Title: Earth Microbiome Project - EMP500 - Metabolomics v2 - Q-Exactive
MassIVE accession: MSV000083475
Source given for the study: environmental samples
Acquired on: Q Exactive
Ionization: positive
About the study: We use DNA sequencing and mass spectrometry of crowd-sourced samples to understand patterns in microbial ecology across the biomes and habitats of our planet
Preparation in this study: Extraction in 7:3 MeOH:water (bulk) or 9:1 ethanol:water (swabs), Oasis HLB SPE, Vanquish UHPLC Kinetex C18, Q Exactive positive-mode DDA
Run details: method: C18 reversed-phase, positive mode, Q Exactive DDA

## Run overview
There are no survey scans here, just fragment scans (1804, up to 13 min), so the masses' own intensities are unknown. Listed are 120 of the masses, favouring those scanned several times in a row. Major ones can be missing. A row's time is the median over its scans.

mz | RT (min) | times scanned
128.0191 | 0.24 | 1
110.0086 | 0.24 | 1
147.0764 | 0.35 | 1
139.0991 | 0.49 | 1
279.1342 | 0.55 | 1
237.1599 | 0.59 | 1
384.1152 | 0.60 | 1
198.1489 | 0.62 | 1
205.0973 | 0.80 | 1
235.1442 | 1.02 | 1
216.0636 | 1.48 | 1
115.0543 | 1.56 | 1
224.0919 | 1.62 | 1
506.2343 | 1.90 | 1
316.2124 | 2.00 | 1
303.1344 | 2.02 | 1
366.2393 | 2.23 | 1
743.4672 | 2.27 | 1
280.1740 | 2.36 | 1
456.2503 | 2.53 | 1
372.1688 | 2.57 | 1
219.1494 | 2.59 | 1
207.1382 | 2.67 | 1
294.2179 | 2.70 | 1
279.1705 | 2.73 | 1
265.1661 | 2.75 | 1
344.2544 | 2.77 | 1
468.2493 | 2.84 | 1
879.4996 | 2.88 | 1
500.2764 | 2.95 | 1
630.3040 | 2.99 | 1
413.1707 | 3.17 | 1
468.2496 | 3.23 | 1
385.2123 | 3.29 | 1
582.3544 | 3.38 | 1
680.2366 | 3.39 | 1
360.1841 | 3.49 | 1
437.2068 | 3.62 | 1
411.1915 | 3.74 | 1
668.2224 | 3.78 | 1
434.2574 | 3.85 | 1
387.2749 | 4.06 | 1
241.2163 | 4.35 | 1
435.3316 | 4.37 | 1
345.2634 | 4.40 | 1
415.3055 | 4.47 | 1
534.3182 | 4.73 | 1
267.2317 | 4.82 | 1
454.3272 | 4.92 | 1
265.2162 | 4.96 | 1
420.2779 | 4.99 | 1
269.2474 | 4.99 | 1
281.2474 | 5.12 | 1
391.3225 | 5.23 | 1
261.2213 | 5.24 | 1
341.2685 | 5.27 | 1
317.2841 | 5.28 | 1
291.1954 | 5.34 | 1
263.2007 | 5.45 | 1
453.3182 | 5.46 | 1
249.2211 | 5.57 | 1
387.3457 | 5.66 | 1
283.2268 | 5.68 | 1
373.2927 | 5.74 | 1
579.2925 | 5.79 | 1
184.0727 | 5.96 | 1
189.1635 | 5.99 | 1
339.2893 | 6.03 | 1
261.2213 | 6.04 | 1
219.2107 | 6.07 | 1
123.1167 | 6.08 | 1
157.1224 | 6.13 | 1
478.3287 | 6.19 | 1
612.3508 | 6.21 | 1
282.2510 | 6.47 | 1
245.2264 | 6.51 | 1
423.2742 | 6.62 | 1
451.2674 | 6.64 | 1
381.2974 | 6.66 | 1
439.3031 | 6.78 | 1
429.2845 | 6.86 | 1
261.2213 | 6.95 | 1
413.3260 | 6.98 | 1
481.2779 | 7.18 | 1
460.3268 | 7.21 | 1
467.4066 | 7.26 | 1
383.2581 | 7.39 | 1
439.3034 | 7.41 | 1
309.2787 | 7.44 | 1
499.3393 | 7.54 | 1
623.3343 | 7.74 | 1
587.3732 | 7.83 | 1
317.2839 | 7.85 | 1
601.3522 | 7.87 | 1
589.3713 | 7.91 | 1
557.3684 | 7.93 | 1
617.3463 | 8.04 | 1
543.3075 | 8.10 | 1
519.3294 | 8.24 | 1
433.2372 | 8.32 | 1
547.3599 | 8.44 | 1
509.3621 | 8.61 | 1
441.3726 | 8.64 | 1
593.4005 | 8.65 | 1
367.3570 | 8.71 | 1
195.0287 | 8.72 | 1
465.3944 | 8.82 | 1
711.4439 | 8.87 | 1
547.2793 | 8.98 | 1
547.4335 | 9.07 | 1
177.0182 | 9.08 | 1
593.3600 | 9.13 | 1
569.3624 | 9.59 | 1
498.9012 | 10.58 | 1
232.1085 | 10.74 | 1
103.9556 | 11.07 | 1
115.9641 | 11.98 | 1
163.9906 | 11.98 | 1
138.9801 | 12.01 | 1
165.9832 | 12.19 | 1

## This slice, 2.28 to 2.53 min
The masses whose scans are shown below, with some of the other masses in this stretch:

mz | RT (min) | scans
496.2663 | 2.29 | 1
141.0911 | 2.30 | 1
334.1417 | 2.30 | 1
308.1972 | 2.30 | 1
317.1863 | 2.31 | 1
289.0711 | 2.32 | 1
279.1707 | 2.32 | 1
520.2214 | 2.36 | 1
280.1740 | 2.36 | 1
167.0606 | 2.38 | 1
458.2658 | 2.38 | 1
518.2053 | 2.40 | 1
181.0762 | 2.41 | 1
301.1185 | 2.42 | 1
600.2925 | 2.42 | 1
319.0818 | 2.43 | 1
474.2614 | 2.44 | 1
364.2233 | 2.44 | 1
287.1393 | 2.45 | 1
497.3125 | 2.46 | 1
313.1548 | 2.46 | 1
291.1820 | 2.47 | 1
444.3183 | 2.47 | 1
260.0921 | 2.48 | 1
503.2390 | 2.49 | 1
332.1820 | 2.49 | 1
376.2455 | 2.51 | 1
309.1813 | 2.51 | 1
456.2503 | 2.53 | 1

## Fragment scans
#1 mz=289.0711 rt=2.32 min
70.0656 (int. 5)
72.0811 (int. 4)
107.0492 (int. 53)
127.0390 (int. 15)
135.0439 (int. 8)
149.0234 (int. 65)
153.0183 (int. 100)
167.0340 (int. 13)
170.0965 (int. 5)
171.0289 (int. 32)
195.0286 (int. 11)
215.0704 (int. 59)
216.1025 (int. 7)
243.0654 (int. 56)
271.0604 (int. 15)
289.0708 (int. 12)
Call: Level 2: Dihydrokaempferol | C15H12O6 | [M+H]+ | c1cc(C2Oc3cc(O)cc(O)c3C(=O)C2O)ccc1O No standard was run, so an isomer is possible. Belongs to Phenylpropanoids and polyketides / Flavonoids.
Fragment ions: 107.0492 C7H7O+; 135.0439 C8H7O2+; 149.0234 C8H5O3+; 153.0183 C7H5O4+; 167.0340 C8H7O4+; 195.0286 C9H7O5+ (C6H6O lost); 215.0704 C13H11O3+ (C2H2O3 lost); 243.0654 C14H11O4+ (CH2O2 lost); 271.0604 C15H11O5+ (H2O lost); 289.0708 C15H13O6+ (precursor)

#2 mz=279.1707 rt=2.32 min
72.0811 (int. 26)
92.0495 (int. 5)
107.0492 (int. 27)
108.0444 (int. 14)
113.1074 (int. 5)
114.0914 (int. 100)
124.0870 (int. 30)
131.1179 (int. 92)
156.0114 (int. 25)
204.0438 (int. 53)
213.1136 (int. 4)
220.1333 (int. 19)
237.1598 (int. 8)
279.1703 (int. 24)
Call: C15H23N2O3+; most likely C15H22N2O3 as [M+H]+. No structure assigned. Class: Phenols.
Fragment ions: 72.0811 C4H10N+; 92.0495 C6H6N+; 107.0492 C7H7O+; 108.0444 C6H6NO+; 113.1074 C6H13N2+; 114.0914 C6H12NO+; 131.1179 C6H15N2O+; 220.1333 C13H18NO2+ (C2H5NO lost); 237.1598 C13H21N2O2+ (C2H2O lost); 279.1703 C15H23N2O3+ (precursor)
Possible structures for C15H22N2O3 [M+H]+ (probability): CC(=O)NCCCCNC(=O)CCc1ccccc1O (in silico), p=13%; CC(=O)NCCCCNC(=O)CCc1ccc(O)cc1 (in silico), p=3%; none of these, p=84%

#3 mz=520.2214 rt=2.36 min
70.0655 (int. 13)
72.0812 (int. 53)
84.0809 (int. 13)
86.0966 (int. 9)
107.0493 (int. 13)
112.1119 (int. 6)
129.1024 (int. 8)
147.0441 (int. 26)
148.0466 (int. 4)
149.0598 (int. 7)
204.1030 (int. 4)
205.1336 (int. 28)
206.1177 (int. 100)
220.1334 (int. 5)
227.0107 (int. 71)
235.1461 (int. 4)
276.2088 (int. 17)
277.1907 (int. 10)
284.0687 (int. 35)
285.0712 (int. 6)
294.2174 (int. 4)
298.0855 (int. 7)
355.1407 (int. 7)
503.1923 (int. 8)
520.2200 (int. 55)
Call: [M+H]+ of C27H30ClN7O2; a weak lead is Mutant EGFR inhibitor, C=CC(=O)Nc1cc(Nc2ncc(Cl)c(-c3c[nH]c4ccccc34)n2)c(OC)cc1N(C)CCN(C)C or something close to it.
Fragment ions: 70.0655 C4H8N+; 72.0812 C4H10N+; 84.0809 C5H10N+; 86.0966 C5H12N+; 107.0493 C7H7O+; 112.1119 C7H14N+; 129.1024 C6H13N2O+; 205.1336 C12H17N2O+; 206.1177 C12H16NO2+; 220.1334 C13H18NO2+; 520.2200 C27H31ClN7O2+ (precursor)
Possible structures for C27H30ClN7O2 [M+H]+ (probability): Mutant EGFR inhibitor, C=CC(=O)Nc1cc(Nc2ncc(Cl)c(-c3c[nH]c4ccccc34)n2)c(OC)cc1N(C)CCN(C)C, p=47%; none of these, p=53%

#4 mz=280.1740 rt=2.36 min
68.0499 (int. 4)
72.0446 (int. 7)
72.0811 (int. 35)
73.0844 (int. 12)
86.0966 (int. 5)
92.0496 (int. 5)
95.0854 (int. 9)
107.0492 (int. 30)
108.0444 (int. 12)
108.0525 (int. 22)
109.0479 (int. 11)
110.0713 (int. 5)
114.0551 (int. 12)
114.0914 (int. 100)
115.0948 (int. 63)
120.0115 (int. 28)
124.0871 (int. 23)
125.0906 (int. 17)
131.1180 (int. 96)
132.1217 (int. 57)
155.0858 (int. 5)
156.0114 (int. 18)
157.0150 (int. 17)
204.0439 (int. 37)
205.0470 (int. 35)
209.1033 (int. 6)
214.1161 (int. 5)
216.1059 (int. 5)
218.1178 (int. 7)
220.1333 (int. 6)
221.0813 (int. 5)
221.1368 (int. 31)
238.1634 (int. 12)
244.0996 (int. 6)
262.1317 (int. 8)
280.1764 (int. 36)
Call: Ion formula probably C15H23N2O3+. What was isolated is the M+1 isotope of that ion.

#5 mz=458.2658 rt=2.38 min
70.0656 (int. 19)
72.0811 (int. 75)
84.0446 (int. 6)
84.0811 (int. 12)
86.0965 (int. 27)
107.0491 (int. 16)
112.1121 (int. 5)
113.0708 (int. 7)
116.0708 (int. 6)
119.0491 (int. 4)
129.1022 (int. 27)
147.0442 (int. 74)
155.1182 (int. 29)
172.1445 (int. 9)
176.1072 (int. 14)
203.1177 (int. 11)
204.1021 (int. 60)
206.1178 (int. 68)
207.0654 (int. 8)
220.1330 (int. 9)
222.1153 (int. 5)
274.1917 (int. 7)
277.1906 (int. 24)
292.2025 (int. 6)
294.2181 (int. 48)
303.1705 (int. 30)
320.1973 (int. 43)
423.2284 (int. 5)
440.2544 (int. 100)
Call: C25H36N3O5+; most likely C25H35N3O5 as [M+H]+. No structure assigned.
Fragment ions: 70.0656 C4H8N+; 72.0811 C4H10N+; 84.0446 C4H6NO+; 84.0811 C5H10N+; 86.0965 C5H12N+; 107.0491 C7H7O+; 112.1121 C7H14N+; 113.0708 C5H9N2O+; 116.0708 C5H10NO2+; 119.0491 C8H7O+; 129.1022 C6H13N2O+; 147.0442 C9H7O2+; 155.1182 C8H15N2O+; 172.1445 C8H18N3O+; 176.1072 C11H14NO+; 203.1177 C12H15N2O+; 204.1021 C12H14NO2+; 206.1178 C12H16NO2+; 207.0654 C11H11O4+; 220.1330 C13H18NO2+; 274.1917 C16H24N3O+; 277.1906 C16H25N2O2+; 292.2025 C16H26N3O2+; 294.2181 C16H28N3O2+; 303.1705 C17H23N2O3+; 320.1973 C17H26N3O3+; 423.2284 C25H31N2O4+ (H2O + NH3 lost); 440.2544 C25H34N3O4+ (H2O lost)

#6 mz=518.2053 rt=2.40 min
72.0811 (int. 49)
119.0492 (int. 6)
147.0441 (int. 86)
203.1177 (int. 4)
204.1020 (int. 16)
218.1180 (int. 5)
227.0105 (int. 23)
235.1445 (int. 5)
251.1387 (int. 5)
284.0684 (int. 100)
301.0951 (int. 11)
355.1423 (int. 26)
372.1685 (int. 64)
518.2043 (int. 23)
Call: C25H33N3O7P+ fits the precursor's mass; [M+H]+ of C25H32N3O7P. Structure not assigned.
Fragment ions: 72.0811 C4H10N+; 119.0492 C8H7O+; 147.0441 C9H7O2+; 203.1177 C12H15N2O+; 204.1020 C12H14NO2+; 218.1180 C13H16NO2+; 227.0105 C9H8O5P+; 235.1445 C13H19N2O2+; 251.1387 C13H19N2O3+; 284.0684 C12H15NO5P+; 301.0951 C12H18N2O5P+; 355.1423 C16H24N2O5P+; 372.1685 C16H27N3O5P+; 518.2043 C25H33N3O7P+ (precursor)

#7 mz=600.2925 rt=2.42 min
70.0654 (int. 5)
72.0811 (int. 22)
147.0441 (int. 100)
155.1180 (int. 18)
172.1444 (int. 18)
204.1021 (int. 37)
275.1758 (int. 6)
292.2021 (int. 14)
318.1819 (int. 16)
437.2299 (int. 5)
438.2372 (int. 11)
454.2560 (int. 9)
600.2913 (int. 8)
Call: Ion formula probably C31H42N3O9+.
Fragment ions: 70.0654 C4H8N+; 72.0811 C4H10N+; 147.0441 C9H7O2+; 155.1180 C8H15N2O+; 172.1444 C8H18N3O+; 204.1021 C12H14NO2+; 275.1758 C16H23N2O2+; 292.2021 C16H26N3O2+; 318.1819 C17H24N3O3+; 438.2372 C22H34N2O7+•; 600.2913 C31H42N3O9+ (precursor)

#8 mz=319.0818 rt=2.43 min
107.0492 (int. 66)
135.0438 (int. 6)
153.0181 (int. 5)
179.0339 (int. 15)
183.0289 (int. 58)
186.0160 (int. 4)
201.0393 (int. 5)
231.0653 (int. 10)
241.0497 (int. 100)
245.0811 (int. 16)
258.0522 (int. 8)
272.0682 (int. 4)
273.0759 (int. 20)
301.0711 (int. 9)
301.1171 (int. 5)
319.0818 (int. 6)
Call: C16H15O7+; most likely C16H14O7 as [M+H]+. No structure assigned.
Fragment ions: 107.0492 C7H7O+; 135.0438 C8H7O2+; 153.0181 C7H5O4+; 179.0339 C9H7O4+; 183.0289 C8H7O5+; 201.0393 C8H9O6+; 231.0653 C13H11O4+ (C3H4O3 lost); 241.0497 C14H9O4+ (C2H6O3 lost); 245.0811 C14H13O4+ (C2H2O3 lost); 273.0759 C15H13O5+ (CH2O2 lost); 301.0711 C16H13O6+ (H2O lost); 319.0818 C16H15O7+ (precursor)
Possible structures for C16H14O7 [M+H]+ (probability): COc1c(O)cc2c(c1O)C(=O)C(O)C(c1ccc(O)cc1)O2, p=30%; none of these, p=70%

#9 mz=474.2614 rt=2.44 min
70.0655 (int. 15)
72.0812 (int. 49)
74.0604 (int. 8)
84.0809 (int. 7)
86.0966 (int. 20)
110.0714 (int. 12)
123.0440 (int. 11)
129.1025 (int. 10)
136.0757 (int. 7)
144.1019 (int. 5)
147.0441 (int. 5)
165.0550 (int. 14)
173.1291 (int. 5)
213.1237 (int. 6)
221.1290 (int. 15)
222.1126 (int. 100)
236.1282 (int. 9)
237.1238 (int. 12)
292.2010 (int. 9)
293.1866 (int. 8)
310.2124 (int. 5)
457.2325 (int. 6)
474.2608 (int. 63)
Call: [M+H]+ of C25H35N3O6; a weak lead is NCCCCN(CCCNC(=O)CCc1ccc(O)c(O)c1)C(=O)CCc1ccc(O)c(O)c1 or something close to it. Class: Phenols.
Fragment ions: 70.0655 C4H8N+; 72.0812 C4H10N+; 74.0604 C3H8NO+; 84.0809 C5H10N+; 86.0966 C5H12N+; 110.0714 C5H8N3+; 123.0440 C7H7O2+; 129.1025 C6H13N2O+; 136.0757 C8H10NO+; 144.1019 C7H14NO2+; 147.0441 C9H7O2+; 165.0550 C9H9O3+; 173.1291 C8H17N2O2+; 213.1237 C10H17N2O3+; 221.1290 C12H17N2O2+; 222.1126 C12H16NO3+; 236.1282 C13H18NO3+; 237.1238 C12H17N2O3+; 292.2010 C16H26N3O2+; 293.1866 C16H25N2O3+; 310.2124 C16H28N3O3+; 457.2325 C25H33N2O6+ (NH3 lost); 474.2608 C25H36N3O6+ (precursor)
Possible structures for C25H35N3O6 [M+H]+ (probability): NCCCCN(CCCNC(=O)CCc1ccc(O)c(O)c1)C(=O)CCc1ccc(O)c(O)c1, p=31%; Di-dihydrocaffeoyl spermidine, O=C(CCc1ccc(O)c(O)c1)NCCCCNCCCNC(=O)CCc1ccc(O)c(O)c1, p=14%; NCCCN(CCCCNC(=O)CCc1ccc(O)c(O)c1)C(=O)CCc1ccc(O)c(O)c1, p=7%; NCCCNCCCCN(C(=O)CCc1ccc(O)c(O)c1)C(=O)CCc1ccc(O)c(O)c1, p=6%; none of these, p=42%

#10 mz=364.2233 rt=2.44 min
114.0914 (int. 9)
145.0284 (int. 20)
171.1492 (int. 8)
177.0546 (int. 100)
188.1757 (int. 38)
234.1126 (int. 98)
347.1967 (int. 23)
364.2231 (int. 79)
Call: C19H30N3O4+; most likely C19H29N3O4 as [M+H]+. No structure assigned. Class: Phenols.
Fragment ions: 114.0914 C6H12NO+; 145.0284 C9H5O2+; 171.1492 C9H19N2O+; 177.0546 C10H9O3+; 188.1757 C9H22N3O+; 234.1126 C13H16NO3+; 347.1967 C19H27N2O4+ (NH3 lost); 364.2231 C19H30N3O4+ (precursor)
Possible structures for C19H29N3O4 [M+H]+ (probability): COc1cc(C=CC(=O)NCCCNCCCCNC(C)=O)ccc1O (in silico), p=12%; COc1cc(C=CC(=O)NCCCCNCCCNC(C)=O)ccc1O (in silico), p=6%; none of these, p=82%

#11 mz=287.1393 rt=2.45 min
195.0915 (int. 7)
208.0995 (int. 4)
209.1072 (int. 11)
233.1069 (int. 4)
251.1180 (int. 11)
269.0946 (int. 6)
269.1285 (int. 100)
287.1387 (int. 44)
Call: C16H19N2O3+; most likely C16H18N2O3 as [M+H]+. No structure assigned. Class: Harmala alkaloids.
Fragment ions: 195.0915 C13H11N2+ (C3H8O3 lost); 209.1072 C14H13N2+ (C2H6O3 lost); 233.1069 C16H13N2+ (3 H2O lost); 251.1180 C16H15N2O+ (2 H2O lost); 269.1285 C16H17N2O2+ (H2O lost); 287.1387 C16H19N2O3+ (precursor)
Possible structures for C16H18N2O3 [M+H]+ (probability): OCC(O)C(O)CCc1nccc2c1[nH]c1ccccc12 (in silico), p=11%; none of these, p=89%

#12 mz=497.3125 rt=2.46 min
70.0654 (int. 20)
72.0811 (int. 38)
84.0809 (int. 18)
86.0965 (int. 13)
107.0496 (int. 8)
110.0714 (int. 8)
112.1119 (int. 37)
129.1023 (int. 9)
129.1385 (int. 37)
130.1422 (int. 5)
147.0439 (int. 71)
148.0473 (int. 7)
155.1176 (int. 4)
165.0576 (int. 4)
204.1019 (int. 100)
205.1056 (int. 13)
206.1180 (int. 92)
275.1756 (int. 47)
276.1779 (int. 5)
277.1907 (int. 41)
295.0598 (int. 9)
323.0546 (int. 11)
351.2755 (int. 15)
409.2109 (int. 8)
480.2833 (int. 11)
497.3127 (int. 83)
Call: C28H41N4O4+; most likely C28H40N4O4 as [M+H]+. No structure assigned.
Fragment ions: 70.0654 C4H8N+; 72.0811 C4H10N+; 84.0809 C5H10N+; 86.0965 C5H12N+; 107.0496 C7H7O+; 110.0714 C5H8N3+; 112.1119 C7H14N+; 129.1023 C6H13N2O+; 129.1385 C7H17N2+; 147.0439 C9H7O2+; 155.1176 C8H15N2O+; 204.1019 C12H14NO2+; 206.1180 C12H16NO2+; 275.1756 C16H23N2O2+; 277.1907 C16H25N2O2+; 351.2755 C19H35N4O2+; 409.2109 C24H29N2O4+ (C4H12N2 lost); 497.3127 C28H41N4O4+ (precursor)

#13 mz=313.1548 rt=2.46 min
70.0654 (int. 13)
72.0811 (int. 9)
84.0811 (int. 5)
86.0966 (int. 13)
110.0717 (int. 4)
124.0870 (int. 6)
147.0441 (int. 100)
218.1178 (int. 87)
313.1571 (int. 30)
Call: C18H21N2O3+; most likely C18H20N2O3 as [M+H]+. No structure assigned.
Fragment ions: 70.0654 C4H8N+; 72.0811 C4H10N+; 84.0811 C5H10N+; 86.0966 C5H12N+; 147.0441 C9H7O2+; 218.1178 C13H16NO2+ (C5H5NO lost); 313.1571 C18H21N2O3+ (precursor)
Possible structures for C18H20N2O3 [M+H]+ (probability): O=C(C=Cc1ccc(O)cc1)NCCCCn1ccccc1=O (in silico), p=14%; none of these, p=86%

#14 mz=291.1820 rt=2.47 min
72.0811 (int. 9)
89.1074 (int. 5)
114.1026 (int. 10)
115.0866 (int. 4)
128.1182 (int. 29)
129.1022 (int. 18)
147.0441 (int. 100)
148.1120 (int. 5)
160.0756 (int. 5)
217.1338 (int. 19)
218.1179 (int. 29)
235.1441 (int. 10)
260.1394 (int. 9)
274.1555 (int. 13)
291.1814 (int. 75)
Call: C15H23N4O2+; most likely C15H22N4O2 as [M+H]+. No structure assigned. Class: Cinnamic acids and derivatives.
Fragment ions: 72.0811 C4H10N+; 89.1074 C4H13N2+; 114.1026 C5H12N3+; 115.0866 C5H11N2O+; 128.1182 C6H14N3+; 129.1022 C6H13N2O+; 147.0441 C9H7O2+; 148.1120 C10H14N+; 160.0756 C10H10NO+; 217.1338 C13H17N2O+ (C2H6N2O lost); 218.1179 C13H16NO2+ (C2H7N3 lost); 235.1441 C13H19N2O2+ (C2H4N2 lost); 260.1394 C14H18N3O2+ (CH5N lost); 274.1555 C15H20N3O2+ (NH3 lost); 291.1814 C15H23N4O2+ (precursor)
Possible structures for C15H22N4O2 [M+H]+ (probability): CNC(=N)NCCCCNC(=O)C=Cc1ccc(O)cc1 (in silico), p=16%; N=C(N)NCCCCCNC(=O)C=Cc1ccc(O)cc1 (in silico), p=3%; none of these, p=81%

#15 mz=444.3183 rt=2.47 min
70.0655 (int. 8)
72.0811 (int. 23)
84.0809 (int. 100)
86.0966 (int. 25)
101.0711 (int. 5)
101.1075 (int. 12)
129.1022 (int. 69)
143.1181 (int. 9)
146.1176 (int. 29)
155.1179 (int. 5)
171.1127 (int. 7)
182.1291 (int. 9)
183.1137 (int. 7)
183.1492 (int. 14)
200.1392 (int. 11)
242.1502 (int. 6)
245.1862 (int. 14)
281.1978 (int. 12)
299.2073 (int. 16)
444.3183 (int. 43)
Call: C21H42N5O5+; most likely C21H41N5O5 as [M+H]+. No structure assigned.
Fragment ions: 70.0655 C4H8N+; 72.0811 C4H10N+; 84.0809 C5H10N+; 86.0966 C5H12N+; 101.0711 C4H9N2O+; 101.1075 C5H13N2+; 129.1022 C6H13N2O+; 143.1181 C7H15N2O+; 146.1176 C7H16NO2+; 155.1179 C8H15N2O+; 171.1127 C8H15N2O2+; 182.1291 C9H16N3O+; 183.1137 C9H15N2O2+; 183.1492 C10H19N2O+; 200.1392 C9H18N3O2+; 242.1502 C11H20N3O3+; 245.1862 C12H25N2O3+; 281.1978 C14H25N4O2+; 299.2073 C14H27N4O3+; 444.3183 C21H42N5O5+ (precursor)

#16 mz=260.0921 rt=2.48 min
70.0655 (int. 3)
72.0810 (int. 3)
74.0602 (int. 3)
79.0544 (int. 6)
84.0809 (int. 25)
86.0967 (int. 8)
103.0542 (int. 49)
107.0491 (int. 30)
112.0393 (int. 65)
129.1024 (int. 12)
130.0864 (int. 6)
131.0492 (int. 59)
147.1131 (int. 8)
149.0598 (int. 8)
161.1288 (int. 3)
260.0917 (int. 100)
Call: The ion is C14H14NO4+.
Fragment ions: 70.0655 C4H8N+; 74.0602 C3H8NO+; 79.0544 C6H7+; 103.0542 C8H7+; 107.0491 C7H7O+; 112.0393 C5H6NO2+; 131.0492 C9H7O+; 149.0598 C9H9O2+; 260.0917 C14H14NO4+ (precursor)

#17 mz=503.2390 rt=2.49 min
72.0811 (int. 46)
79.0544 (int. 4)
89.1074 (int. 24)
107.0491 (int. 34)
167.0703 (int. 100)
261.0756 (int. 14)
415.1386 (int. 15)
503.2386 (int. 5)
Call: [2M+H]+ of C13H17NO4; a weak lead is Tyr-C4:0, CCCC(=O)NC(Cc1ccc(O)cc1)C(=O)O or something close to it. This ion alone may not settle the call.
Fragment ions: 72.0811 C4H10N+; 79.0544 C6H7+; 89.1074 C4H13N2+; 107.0491 C7H7O+; 167.0703 C9H11O3+; 261.0756 C14H13O5+; 415.1386 C22H23O8+ (C4H12N2 lost); 503.2386 C26H35N2O8+ (precursor)

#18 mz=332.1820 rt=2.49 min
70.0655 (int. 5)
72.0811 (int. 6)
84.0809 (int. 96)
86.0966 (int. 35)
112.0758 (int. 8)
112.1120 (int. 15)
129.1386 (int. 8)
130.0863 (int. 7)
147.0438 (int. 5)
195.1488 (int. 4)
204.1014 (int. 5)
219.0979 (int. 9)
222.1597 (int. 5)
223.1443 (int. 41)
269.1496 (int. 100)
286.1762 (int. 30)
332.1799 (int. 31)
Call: C14H26N3O6+; most likely C14H25N3O6 as [M+H]+. No structure assigned. Class: Carboxylic acids and derivatives.
Fragment ions: 70.0655 C4H8N+; 72.0811 C4H10N+; 84.0809 C5H10N+; 86.0966 C5H12N+; 112.0758 C6H10NO+; 112.1120 C7H14N+; 129.1386 C7H17N2+; 130.0863 C6H12NO2+; 147.0438 C9H7O2+; 195.1488 C11H19N2O+; 204.1014 C12H14NO2+; 219.0979 C8H15N2O5+; 222.1597 C12H20N3O+; 223.1443 C12H19N2O2+; 269.1496 C13H21N2O4+ (CH5NO2 lost); 286.1762 C13H24N3O4+ (CH2O2 lost); 332.1799 C14H26N3O6+ (precursor)

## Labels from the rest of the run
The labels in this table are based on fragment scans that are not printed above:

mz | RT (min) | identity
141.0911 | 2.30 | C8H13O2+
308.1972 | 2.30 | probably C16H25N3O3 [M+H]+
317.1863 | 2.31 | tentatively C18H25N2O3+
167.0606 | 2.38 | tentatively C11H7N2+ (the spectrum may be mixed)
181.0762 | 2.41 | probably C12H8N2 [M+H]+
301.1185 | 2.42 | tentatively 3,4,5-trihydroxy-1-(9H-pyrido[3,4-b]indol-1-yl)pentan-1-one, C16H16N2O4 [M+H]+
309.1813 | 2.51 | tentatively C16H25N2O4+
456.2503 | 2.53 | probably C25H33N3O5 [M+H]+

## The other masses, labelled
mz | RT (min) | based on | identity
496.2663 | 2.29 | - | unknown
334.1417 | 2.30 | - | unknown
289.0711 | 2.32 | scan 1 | putatively Dihydrokaempferol, C15H12O6 [M+H]+
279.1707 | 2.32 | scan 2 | probably C15H22N2O3 [M+H]+
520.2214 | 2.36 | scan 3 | tentatively Mutant EGFR inhibitor or an isomer, C27H30ClN7O2 [M+H]+
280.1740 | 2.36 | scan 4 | perhaps an isotope peak of C15H23N2O3+
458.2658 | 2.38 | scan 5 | probably C25H35N3O5 [M+H]+
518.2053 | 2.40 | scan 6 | probably C25H32N3O7P [M+H]+
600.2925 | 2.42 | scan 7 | tentatively C31H42N3O9+
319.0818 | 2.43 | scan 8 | probably C16H14O7 [M+H]+
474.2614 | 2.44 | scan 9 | tentatively NCCCCN(CCCNC(=O)CCc1ccc(O)c(O)c1)C(=O)CCc1ccc(O)c(O)c1 or an isomer, C25H35N3O6 [M+H]+
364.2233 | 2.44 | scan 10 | probably C19H29N3O4 [M+H]+
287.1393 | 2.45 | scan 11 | probably C16H18N2O3 [M+H]+
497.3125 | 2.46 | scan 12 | probably C28H40N4O4 [M+H]+
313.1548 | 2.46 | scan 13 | probably C18H20N2O3 [M+H]+
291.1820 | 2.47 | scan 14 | probably C15H22N4O2 [M+H]+
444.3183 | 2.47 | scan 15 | probably C21H41N5O5 [M+H]+
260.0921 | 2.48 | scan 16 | C14H14NO4+
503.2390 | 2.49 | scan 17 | tentatively Tyr-C4:0 or an isomer, C13H17NO4 [2M+H]+
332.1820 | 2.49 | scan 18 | probably C14H25N3O6 [M+H]+
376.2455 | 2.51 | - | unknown